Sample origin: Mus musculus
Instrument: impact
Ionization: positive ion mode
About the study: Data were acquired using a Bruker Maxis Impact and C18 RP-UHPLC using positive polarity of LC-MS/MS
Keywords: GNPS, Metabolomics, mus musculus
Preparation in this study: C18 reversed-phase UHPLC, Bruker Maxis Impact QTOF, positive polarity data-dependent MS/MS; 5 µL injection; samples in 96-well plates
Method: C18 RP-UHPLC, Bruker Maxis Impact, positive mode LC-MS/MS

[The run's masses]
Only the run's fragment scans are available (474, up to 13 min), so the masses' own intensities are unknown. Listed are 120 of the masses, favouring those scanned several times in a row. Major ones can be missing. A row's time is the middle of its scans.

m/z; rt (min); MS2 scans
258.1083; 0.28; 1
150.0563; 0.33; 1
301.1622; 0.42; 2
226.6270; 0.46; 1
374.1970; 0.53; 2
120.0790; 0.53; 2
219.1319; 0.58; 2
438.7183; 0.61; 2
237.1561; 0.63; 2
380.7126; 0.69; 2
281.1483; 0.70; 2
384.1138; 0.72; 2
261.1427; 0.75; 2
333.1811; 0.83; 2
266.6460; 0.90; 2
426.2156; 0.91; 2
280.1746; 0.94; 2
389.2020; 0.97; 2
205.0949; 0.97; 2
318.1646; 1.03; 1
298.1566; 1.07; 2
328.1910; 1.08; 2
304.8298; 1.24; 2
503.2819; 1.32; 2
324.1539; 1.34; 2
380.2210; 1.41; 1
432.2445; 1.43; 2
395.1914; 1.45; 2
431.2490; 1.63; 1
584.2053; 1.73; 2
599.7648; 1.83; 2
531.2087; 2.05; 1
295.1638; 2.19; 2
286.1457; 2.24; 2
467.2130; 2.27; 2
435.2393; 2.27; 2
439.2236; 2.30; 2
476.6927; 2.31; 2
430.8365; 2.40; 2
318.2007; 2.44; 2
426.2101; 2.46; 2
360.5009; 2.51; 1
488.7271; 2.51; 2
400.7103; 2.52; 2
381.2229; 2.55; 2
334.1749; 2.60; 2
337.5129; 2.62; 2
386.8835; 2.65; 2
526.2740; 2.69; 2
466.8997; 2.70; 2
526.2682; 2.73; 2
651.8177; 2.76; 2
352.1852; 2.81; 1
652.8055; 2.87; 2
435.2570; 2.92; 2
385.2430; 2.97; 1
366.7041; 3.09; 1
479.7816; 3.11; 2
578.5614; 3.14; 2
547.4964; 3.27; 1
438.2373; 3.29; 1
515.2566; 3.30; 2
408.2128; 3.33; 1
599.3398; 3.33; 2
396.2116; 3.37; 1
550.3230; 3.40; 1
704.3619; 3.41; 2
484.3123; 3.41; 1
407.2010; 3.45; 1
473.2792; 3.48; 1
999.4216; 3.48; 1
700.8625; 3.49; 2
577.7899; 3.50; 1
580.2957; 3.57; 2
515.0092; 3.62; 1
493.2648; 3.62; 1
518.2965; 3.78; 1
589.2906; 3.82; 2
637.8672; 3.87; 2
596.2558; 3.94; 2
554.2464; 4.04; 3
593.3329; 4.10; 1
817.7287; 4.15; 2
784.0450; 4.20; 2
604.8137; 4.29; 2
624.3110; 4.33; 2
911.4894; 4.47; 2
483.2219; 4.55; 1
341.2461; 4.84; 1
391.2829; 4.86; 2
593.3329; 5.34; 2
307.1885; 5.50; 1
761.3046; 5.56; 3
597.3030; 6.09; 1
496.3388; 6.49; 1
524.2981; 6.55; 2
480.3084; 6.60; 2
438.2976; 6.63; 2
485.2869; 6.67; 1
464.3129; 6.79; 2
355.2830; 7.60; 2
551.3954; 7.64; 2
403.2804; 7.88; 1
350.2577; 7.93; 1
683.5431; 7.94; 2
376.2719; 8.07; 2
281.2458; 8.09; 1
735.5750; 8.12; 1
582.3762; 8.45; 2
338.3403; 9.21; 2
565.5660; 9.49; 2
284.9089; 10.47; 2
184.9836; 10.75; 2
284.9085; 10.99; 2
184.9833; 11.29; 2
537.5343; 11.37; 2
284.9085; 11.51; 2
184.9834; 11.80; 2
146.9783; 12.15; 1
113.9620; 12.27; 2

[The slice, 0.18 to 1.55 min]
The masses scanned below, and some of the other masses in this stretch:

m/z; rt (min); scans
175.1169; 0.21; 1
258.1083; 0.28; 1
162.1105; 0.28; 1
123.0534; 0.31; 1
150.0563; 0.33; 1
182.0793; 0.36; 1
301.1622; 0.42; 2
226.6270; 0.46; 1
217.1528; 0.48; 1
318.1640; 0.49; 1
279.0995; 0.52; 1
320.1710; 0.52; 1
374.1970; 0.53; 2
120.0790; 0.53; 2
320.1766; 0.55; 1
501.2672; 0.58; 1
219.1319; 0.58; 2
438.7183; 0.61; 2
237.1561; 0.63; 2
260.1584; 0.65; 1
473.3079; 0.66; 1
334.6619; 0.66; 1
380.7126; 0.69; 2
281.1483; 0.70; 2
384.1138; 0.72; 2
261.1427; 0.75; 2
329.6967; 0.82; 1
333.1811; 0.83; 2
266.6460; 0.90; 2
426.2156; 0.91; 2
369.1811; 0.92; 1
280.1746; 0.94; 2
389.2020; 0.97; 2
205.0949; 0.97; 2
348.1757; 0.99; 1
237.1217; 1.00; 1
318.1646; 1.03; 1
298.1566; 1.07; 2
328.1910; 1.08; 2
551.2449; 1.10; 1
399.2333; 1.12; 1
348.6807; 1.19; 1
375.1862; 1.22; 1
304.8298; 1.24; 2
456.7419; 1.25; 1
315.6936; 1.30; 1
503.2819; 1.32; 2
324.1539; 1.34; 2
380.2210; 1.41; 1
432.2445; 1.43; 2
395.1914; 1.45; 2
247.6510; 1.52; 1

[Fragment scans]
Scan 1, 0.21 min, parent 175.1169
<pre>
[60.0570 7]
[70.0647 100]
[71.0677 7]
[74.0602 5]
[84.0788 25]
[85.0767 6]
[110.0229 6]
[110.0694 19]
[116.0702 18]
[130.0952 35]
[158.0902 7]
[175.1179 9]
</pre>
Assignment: Likely Arginine, NC(N)=NCCCC(N)C(=O)O (C6H14N4O2, [M+H]+). Class: Carboxylic acids and derivatives.
Peaks: m/z 70.0647 C4H8N+ | m/z 74.0602 C3H8NO+ | m/z 84.0788 C5H10N+ (loss of CH5N3O2) | m/z 110.0694 C5H8N3+ | m/z 116.0702 C5H10NO2+ (loss of CH5N3) | m/z 130.0952 C5H12N3O+ (loss of CH3NO) | m/z 158.0902 C6H12N3O2+ (loss of NH3) | m/z 175.1179 C6H15N4O2+ (precursor)
Candidates for C6H14N4O2 [M+H]+, with the chance of each: Arginine, NC(N)=NCCCC(N)C(=O)O, p=0.83 | none of these, p=0.17

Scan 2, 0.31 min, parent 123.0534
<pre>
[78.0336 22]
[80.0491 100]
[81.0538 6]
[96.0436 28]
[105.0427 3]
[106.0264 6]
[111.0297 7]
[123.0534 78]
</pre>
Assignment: Low-mass fragments fit 80.0491 C5H6N+, 78.0336 C5H4N+.

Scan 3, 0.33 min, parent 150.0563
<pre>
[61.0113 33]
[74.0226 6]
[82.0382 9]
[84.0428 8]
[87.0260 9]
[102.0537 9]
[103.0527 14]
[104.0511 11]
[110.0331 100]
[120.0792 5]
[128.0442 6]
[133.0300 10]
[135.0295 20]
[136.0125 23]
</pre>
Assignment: Mass differences fit NH3 to 133.0300, CH2O2 to 104.0511. Low-mass fragments fit 102.0537 C4H8NO2+, 74.0226 C2H4NO2+.

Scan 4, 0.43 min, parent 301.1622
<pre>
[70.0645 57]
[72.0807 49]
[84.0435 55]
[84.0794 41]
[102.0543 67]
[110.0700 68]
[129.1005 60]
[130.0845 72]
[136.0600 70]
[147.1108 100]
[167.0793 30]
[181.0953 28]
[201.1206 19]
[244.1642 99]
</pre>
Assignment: Low-mass fragments fit 102.0543 C4H8NO2+, 84.0794 C5H10N+, 84.0435 C4H6NO+, 72.0807 C4H10N+, 70.0645 C4H8N+.

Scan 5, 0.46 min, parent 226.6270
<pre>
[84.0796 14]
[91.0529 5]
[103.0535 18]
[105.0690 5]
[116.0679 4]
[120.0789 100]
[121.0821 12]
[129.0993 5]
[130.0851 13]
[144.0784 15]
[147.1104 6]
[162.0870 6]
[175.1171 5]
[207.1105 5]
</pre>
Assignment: Not annotated.

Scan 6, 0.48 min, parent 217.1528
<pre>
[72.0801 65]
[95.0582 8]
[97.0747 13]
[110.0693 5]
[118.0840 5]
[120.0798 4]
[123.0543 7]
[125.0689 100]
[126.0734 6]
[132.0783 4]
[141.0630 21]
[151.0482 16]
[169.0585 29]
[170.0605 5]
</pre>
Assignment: Composition C10H21N2O3+; not identified further. A better scan would help confirm this. Some main peaks are unassigned, so the spectrum may be mixed.

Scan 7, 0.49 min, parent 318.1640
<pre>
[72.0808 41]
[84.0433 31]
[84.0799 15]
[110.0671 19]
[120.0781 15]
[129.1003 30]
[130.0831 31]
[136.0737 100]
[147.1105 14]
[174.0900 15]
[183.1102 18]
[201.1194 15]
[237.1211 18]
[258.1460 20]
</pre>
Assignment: C13H24N3O6+; most likely C13H23N3O6 as [M+H]+. No structure assigned.
Peaks: m/z 72.0808 C4H10N+ | m/z 84.0433 C4H6NO+ | m/z 84.0799 C5H10N+ | m/z 136.0737 C8H10NO+ | m/z 147.1105 C6H15N2O2+ | m/z 174.0900 C11H12NO+ | m/z 183.1102 C9H15N2O2+ | m/z 237.1211 C12H17N2O3+

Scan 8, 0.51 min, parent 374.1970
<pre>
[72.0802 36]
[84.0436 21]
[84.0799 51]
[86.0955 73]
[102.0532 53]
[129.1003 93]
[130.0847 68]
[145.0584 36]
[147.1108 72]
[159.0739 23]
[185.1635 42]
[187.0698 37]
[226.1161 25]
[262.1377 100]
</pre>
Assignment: Low-mass fragments fit 145.0584 C5H9N2O3+, 102.0532 C4H8NO2+, 86.0955 C5H12N+, 84.0799 C5H10N+, 84.0436 C4H6NO+, 72.0802 C4H10N+.

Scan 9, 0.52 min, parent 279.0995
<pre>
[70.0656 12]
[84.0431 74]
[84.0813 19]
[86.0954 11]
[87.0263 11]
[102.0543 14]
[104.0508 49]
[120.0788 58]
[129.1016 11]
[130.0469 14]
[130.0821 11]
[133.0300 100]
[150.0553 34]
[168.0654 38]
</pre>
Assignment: Likely gamma-Glutamylmethionine, CSCCC(NC(=O)CCC(N)C(=O)O)C(=O)O (C10H18N2O5S, [M+H]+). Class: Carboxylic acids and derivatives.
Peaks: m/z 70.0656 C4H8N+ | m/z 84.0431 C4H6NO+ | m/z 86.0954 C5H12N+ | m/z 87.0263 C4H7S+ | m/z 102.0543 C4H8NO2+ | m/z 104.0508 C4H10NS+ | m/z 133.0300 C5H9O2S+
Candidates for C10H18N2O5S [M+H]+, with the chance of each: gamma-Glutamylmethionine, CSCCC(NC(=O)CCC(N)C(=O)O)C(=O)O, p=0.76 | none of these, p=0.24

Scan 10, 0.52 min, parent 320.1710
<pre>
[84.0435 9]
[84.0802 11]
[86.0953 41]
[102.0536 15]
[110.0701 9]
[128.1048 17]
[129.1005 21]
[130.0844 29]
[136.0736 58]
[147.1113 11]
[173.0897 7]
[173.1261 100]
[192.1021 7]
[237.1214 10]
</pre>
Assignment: Ion formula probably C15H22N5O3+. This spectrum alone may not be enough to confirm it.
Peaks: m/z 84.0435 C4H6NO+ | m/z 84.0802 C5H10N+ | m/z 86.0953 C5H12N+ | m/z 102.0536 C4H8NO2+ | m/z 110.0701 C5H8N3+ | m/z 128.1048 C7H14NO+ | m/z 130.0844 C6H12NO2+ | m/z 136.0736 C8H10NO+ | m/z 147.1113 C6H15N2O2+ | m/z 173.0897 C7H13N2O3+ | m/z 173.1261 C8H17N2O2+ | m/z 237.1214 C12H17N2O3+ (loss of C3H5N3)
Candidates for C15H21N5O3 [M+H]+, with the chance of each: N=C(N)NCCCC1NC(=O)C(Cc2ccc(O)cc2)NC1=O, p=0.27 | none of these, p=0.73

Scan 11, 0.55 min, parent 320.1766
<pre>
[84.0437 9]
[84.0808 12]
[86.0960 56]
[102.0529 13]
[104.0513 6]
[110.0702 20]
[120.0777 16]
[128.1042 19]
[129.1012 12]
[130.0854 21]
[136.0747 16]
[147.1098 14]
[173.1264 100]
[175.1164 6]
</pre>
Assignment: Low-mass fragments fit 102.0529 C4H8NO2+, 86.0960 C5H12N+, 84.0808 C5H10N+, 84.0437 C4H6NO+.

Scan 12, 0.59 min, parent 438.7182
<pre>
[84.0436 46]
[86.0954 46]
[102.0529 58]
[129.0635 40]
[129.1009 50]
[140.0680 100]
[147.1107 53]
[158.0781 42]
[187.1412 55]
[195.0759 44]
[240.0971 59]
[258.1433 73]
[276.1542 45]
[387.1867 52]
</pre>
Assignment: Low-mass fragments fit 147.1107 C6H15N2O2+, 102.0529 C4H8NO2+, 86.0954 C5H12N+, 84.0436 C4H6NO+.

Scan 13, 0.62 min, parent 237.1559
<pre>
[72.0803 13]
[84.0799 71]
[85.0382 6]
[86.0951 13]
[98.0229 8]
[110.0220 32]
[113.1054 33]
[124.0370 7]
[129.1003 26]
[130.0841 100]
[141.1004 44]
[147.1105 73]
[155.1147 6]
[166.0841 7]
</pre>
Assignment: Low-mass fragments fit 147.1105 C6H15N2O2+, 113.1054 C6H13N2+, 86.0951 C5H12N+, 85.0382 C3H5N2O+, 84.0799 C5H10N+, 72.0803 C4H10N+.

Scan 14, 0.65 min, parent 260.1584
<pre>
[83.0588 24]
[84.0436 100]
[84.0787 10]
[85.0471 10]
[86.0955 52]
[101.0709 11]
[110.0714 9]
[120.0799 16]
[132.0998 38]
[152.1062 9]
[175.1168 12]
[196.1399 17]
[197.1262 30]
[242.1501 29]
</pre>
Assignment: [M+H]+ of C11H21N3O4; a weak lead is Gln-Leu, CC(C)CC(NC(=O)C(N)CCC(N)=O)C(=O)O or something close to it. Class: Carboxylic acids and derivatives.
Peaks: m/z 83.0588 C4H7N2+ | m/z 84.0436 C4H6NO+ | m/z 84.0787 C5H10N+ | m/z 86.0955 C5H12N+ | m/z 101.0709 C4H9N2O+ | m/z 132.0998 C6H14NO2+ | m/z 152.1062 C9H14NO+ | m/z 197.1262 C10H17N2O2+ (loss of CH5NO2)

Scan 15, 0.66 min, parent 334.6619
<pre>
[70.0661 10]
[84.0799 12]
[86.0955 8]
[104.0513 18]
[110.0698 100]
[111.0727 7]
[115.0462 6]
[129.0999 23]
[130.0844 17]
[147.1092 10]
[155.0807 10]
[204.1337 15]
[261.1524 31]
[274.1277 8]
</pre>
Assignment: Low-mass fragments fit 86.0955 C5H12N+, 84.0799 C5H10N+.

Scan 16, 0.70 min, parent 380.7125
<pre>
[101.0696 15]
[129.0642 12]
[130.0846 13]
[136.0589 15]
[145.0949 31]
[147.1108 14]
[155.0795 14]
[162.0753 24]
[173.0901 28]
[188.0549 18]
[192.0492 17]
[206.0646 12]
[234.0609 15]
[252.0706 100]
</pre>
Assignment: Low-mass fragments fit 145.0949 C6H13N2O2+, 101.0696 C4H9N2O+.

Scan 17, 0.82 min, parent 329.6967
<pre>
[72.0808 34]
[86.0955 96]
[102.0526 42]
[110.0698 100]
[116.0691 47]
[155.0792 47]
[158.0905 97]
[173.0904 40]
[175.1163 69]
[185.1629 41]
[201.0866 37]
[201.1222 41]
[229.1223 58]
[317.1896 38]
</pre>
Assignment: Low-mass fragments fit 116.0691 C5H10NO2+, 102.0526 C4H8NO2+, 86.0955 C5H12N+, 72.0808 C4H10N+.

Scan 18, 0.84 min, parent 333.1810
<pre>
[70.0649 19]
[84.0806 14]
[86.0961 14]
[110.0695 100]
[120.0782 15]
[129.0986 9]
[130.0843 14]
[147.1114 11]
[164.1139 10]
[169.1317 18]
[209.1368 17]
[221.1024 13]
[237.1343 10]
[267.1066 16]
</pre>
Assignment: Low-mass fragments fit 86.0961 C5H12N+, 84.0806 C5H10N+, 70.0649 C4H8N+.

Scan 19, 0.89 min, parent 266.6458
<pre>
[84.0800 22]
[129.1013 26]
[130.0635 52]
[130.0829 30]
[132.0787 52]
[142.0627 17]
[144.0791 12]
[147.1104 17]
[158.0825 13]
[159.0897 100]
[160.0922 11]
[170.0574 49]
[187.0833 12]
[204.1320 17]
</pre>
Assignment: Not annotated.

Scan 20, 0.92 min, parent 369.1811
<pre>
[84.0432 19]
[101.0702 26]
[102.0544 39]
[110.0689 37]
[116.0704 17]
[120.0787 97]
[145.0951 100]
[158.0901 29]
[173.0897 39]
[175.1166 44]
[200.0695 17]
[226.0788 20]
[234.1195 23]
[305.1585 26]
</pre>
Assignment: Low-mass fragments fit 145.0951 C6H13N2O2+, 116.0704 C5H10NO2+, 102.0544 C4H8NO2+, 101.0702 C4H9N2O+.

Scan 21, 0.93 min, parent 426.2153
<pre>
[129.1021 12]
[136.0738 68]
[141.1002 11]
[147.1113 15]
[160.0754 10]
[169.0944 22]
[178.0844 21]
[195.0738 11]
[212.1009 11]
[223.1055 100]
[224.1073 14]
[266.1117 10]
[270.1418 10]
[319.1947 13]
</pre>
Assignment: Ion formula probably C22H28N5O4+. Another ion of the same compound would help confirm this.
Peaks: m/z 136.0738 C8H10NO+ | m/z 141.1002 C7H13N2O+ | m/z 147.1113 C6H15N2O2+ | m/z 169.0944 C8H13N2O2+ | m/z 178.0844 C10H12NO2+ | m/z 195.0738 C9H11N2O3+ | m/z 212.1009 C9H14N3O3+ | m/z 223.1055 C11H15N2O3+ | m/z 266.1117 C12H16N3O4+ | m/z 270.1418 C12H20N3O4+

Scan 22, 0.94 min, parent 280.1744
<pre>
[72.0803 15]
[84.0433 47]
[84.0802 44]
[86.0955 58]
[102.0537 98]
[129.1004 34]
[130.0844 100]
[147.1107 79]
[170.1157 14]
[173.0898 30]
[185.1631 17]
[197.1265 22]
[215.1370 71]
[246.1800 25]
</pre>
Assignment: Low-mass fragments fit 147.1107 C6H15N2O2+, 102.0537 C4H8NO2+, 86.0955 C5H12N+, 84.0802 C5H10N+, 72.0803 C4H10N+.

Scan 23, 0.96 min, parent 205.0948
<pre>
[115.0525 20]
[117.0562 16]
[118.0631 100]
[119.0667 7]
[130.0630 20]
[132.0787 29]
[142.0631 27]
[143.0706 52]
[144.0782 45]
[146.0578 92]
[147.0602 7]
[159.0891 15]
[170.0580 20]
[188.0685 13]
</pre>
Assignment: Likely Tryptophan, NC(Cc1c[nH]c2ccccc12)C(=O)O (C11H12N2O2, [M+H]+). Class: Indoles and derivatives.
Peaks: m/z 115.0525 C9H7+ (loss of C2H6N2O2) | m/z 118.0631 C8H8N+ (loss of C3H5NO2) | m/z 130.0630 C9H8N+ indolylmethyl (quinolinium) | m/z 132.0787 C9H10N+ (loss of C2H3NO2) | m/z 142.0631 C10H8N+ (loss of CH5NO2) | m/z 144.0782 C10H10N+ (loss of CH3NO2) | m/z 146.0578 C9H8NO+ (loss of C2H5NO) | m/z 159.0891 C10H11N2+ tryptophan immonium | m/z 170.0580 C11H8NO+ (loss of H2O + NH3) | m/z 188.0685 C11H10NO2+ (loss of NH3)
Candidates for C11H12N2O2 [M+H]+, with the chance of each: Tryptophan, NC(Cc1c[nH]c2ccccc12)C(=O)O, p=0.72 | none of these, p=0.28

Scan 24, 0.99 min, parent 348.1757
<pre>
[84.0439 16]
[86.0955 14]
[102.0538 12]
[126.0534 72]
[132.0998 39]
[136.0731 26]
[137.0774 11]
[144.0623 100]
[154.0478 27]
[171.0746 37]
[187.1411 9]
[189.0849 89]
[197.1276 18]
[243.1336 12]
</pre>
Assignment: Composition C14H26N3O7+; not identified further.
Peaks: m/z 84.0439 C4H6NO+ | m/z 86.0955 C5H12N+ | m/z 102.0538 C4H8NO2+ | m/z 126.0534 C6H8NO2+ | m/z 132.0998 C6H14NO2+ | m/z 136.0731 C8H10NO+ | m/z 154.0478 C7H8NO3+ | m/z 171.0746 C7H11N2O3+ | m/z 187.1411 C9H19N2O2+ | m/z 189.0849 C7H13N2O4+ | m/z 197.1276 C10H17N2O2+

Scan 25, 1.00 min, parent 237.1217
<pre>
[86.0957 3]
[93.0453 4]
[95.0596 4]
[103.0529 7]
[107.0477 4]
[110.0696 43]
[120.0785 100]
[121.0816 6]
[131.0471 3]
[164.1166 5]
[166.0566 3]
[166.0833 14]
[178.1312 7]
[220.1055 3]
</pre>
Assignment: Ion formula probably C12H17N2O3+.
Peaks: m/z 103.0529 C8H7+ | m/z 166.0833 C9H12NO2+ (loss of C3H5NO)

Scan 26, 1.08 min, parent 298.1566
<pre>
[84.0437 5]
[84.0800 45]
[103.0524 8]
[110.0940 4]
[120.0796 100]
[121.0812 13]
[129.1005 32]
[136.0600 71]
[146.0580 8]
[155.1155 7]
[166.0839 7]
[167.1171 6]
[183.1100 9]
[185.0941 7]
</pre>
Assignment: Low-mass fragments fit 167.1171 C9H15N2O+, 84.0800 C5H10N+, 84.0437 C4H6NO+.

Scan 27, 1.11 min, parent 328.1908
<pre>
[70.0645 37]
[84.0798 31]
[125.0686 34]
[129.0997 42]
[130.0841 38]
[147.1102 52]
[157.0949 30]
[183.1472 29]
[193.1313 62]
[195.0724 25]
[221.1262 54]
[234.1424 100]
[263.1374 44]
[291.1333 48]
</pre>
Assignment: Low-mass fragments fit 147.1102 C6H15N2O2+, 84.0798 C5H10N+, 70.0645 C4H8N+.

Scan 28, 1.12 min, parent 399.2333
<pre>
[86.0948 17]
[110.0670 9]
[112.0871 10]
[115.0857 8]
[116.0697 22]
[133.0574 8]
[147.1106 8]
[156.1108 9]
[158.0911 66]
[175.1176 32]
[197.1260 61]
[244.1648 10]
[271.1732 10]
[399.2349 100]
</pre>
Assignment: C17H30N6O5, [M+H]+: Pyroglutamylisoleucylarginine or an isomer (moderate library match). O=C(NC(C(=O)NC(CCCN=C(N)N)C(=O)O)C(C)CC)C1CCC(=O)N1. Compound class: Organic Polymers / Polypeptides.
Peaks: m/z 86.0948 C5H12N+ | m/z 115.0857 C5H11N2O+ | m/z 116.0697 C5H10NO2+ | m/z 156.1108 C7H14N3O+ | m/z 158.0911 C6H12N3O2+ | m/z 175.1176 C6H15N4O2+ | m/z 197.1260 C10H17N2O2+ | m/z 271.1732 C12H23N4O3+ | m/z 399.2349 C17H31N6O5+ (precursor)

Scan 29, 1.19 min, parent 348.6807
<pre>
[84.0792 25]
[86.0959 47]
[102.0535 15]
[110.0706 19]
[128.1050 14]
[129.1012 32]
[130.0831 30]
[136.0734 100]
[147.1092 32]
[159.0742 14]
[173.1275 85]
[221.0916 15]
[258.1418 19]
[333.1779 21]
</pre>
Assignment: Low-mass fragments fit 102.0535 C4H8NO2+, 86.0959 C5H12N+, 84.0792 C5H10N+.

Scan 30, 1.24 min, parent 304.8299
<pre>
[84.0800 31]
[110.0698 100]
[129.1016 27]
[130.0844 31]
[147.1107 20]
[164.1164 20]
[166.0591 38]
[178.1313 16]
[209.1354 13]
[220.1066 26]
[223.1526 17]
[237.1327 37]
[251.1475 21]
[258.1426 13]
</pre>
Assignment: Low-mass fragments fit 84.0800 C5H10N+.

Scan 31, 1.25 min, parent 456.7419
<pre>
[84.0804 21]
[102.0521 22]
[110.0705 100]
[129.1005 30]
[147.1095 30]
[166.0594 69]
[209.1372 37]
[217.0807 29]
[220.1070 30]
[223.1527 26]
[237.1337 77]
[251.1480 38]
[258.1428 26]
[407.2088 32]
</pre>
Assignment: Low-mass fragments fit 84.0804 C5H10N+.

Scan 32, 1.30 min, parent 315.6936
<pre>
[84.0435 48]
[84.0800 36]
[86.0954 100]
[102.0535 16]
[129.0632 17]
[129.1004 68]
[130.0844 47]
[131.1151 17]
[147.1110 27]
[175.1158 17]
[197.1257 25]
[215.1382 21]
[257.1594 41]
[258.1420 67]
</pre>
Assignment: Low-mass fragments fit 102.0535 C4H8NO2+, 86.0954 C5H12N+, 84.0800 C5H10N+, 84.0435 C4H6NO+.

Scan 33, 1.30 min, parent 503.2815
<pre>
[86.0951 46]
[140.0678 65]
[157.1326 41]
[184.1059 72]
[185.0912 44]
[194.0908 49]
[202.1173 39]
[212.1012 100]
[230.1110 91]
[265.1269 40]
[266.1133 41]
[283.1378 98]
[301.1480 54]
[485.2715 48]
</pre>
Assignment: C21H39N6O8+; most likely C21H38N6O8 as [M+H]+. No structure assigned. Class: Carboxylic acids and derivatives.
Peaks: m/z 86.0951 C5H12N+ | m/z 157.1326 C8H17N2O+ | m/z 184.1059 C8H14N3O2+ | m/z 185.0912 C8H13N2O3+ | m/z 194.0908 C9H12N3O2+ | m/z 202.1173 C8H16N3O3+ | m/z 212.1012 C9H14N3O3+ | m/z 230.1110 C9H16N3O4+ | m/z 301.1480 C12H21N4O5+
Candidates for C21H38N6O8 [M+H]+, with the chance of each: CC(C)CC(NC(=O)C(C)NC(=O)C(NC(=O)C(N)CCC(N)=O)C(C)O)C(=O)NC(C)C(=O)O (in silico), p=0.13 | none of these, p=0.87

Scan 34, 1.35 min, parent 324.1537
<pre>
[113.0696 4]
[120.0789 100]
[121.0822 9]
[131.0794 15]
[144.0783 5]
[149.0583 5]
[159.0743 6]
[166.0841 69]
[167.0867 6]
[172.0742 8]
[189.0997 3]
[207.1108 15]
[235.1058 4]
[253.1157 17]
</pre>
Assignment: [M+H]+ of C15H21N3O5; probably Ala-Ser-Phe, CC(N)C(=O)NC(CO)C(=O)NC(Cc1ccccc1)C(=O)O or a near isomer. Class: Polypeptides.
Peaks: m/z 131.0794 C5H11N2O2+ | m/z 144.0783 C10H10N+ | m/z 149.0583 C9H9O2+ | m/z 159.0743 C6H11N2O3+ | m/z 166.0841 C9H12NO2+ | m/z 172.0742 C11H10NO+ | m/z 207.1108 C11H15N2O2+ | m/z 253.1157 C12H17N2O4+ (loss of C3H5NO)

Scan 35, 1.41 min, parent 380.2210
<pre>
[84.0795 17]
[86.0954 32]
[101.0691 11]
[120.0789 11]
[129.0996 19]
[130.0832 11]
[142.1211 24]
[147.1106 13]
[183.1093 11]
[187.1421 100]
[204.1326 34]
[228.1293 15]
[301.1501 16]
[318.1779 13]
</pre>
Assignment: Low-mass fragments fit 147.1106 C6H15N2O2+, 101.0691 C4H9N2O+, 86.0954 C5H12N+, 84.0795 C5H10N+.

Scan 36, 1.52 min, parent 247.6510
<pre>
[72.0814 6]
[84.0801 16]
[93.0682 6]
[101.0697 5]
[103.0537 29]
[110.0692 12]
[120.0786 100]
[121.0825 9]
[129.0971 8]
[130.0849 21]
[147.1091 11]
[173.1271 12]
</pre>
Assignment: No annotation.

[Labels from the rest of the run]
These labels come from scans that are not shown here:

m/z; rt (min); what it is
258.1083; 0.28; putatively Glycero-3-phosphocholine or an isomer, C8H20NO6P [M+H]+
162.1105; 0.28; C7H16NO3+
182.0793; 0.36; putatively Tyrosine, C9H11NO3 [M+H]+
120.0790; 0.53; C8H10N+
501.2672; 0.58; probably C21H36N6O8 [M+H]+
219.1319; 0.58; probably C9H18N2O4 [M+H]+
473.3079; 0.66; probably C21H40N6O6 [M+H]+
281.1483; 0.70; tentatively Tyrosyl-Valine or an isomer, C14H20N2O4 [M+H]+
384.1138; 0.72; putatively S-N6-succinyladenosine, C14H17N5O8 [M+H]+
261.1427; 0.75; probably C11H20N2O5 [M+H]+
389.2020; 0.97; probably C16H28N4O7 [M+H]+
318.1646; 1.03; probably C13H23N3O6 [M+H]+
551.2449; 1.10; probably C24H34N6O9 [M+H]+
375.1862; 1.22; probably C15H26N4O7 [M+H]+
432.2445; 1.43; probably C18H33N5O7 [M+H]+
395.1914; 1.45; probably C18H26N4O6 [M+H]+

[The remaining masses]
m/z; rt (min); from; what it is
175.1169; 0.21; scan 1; likely Arginine, C6H14N4O2 [M+H]+
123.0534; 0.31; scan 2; not assigned
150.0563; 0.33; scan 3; not assigned
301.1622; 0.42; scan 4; not assigned
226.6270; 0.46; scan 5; not assigned
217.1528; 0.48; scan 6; probably C10H21N2O3+ (the spectrum may be mixed)
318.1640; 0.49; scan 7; probably C13H23N3O6 [M+H]+
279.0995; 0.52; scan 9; likely gamma-Glutamylmethionine, C10H18N2O5S [M+H]+
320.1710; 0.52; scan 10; tentatively C15H22N5O3+
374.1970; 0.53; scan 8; not assigned
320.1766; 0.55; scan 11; not assigned
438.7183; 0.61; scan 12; not assigned
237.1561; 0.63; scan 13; not assigned
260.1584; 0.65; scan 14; tentatively Gln-Leu or an isomer, C11H21N3O4 [M+H]+
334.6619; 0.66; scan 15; not assigned
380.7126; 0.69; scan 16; not assigned
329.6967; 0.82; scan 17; not assigned
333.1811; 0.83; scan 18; not assigned
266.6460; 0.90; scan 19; not assigned
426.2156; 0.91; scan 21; tentatively C22H28N5O4+
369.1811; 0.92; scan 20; not assigned
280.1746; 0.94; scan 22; not assigned
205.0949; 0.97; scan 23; likely Tryptophan, C11H12N2O2 [M+H]+
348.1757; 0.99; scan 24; C14H26N3O7+
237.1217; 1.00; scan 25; tentatively C12H17N2O3+
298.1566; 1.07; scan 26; not assigned
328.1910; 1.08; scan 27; not assigned
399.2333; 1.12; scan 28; tentatively Pyroglutamylisoleucylarginine or an isomer, C17H30N6O5 [M+H]+
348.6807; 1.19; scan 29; not assigned
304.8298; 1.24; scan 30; not assigned
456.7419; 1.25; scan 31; not assigned
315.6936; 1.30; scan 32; not assigned
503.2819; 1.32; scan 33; probably C21H38N6O8 [M+H]+
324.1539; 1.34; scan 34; likely Ala-Ser-Phe or an isomer, C15H21N3O5 [M+H]+
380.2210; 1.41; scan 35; not assigned
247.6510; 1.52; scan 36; not assigned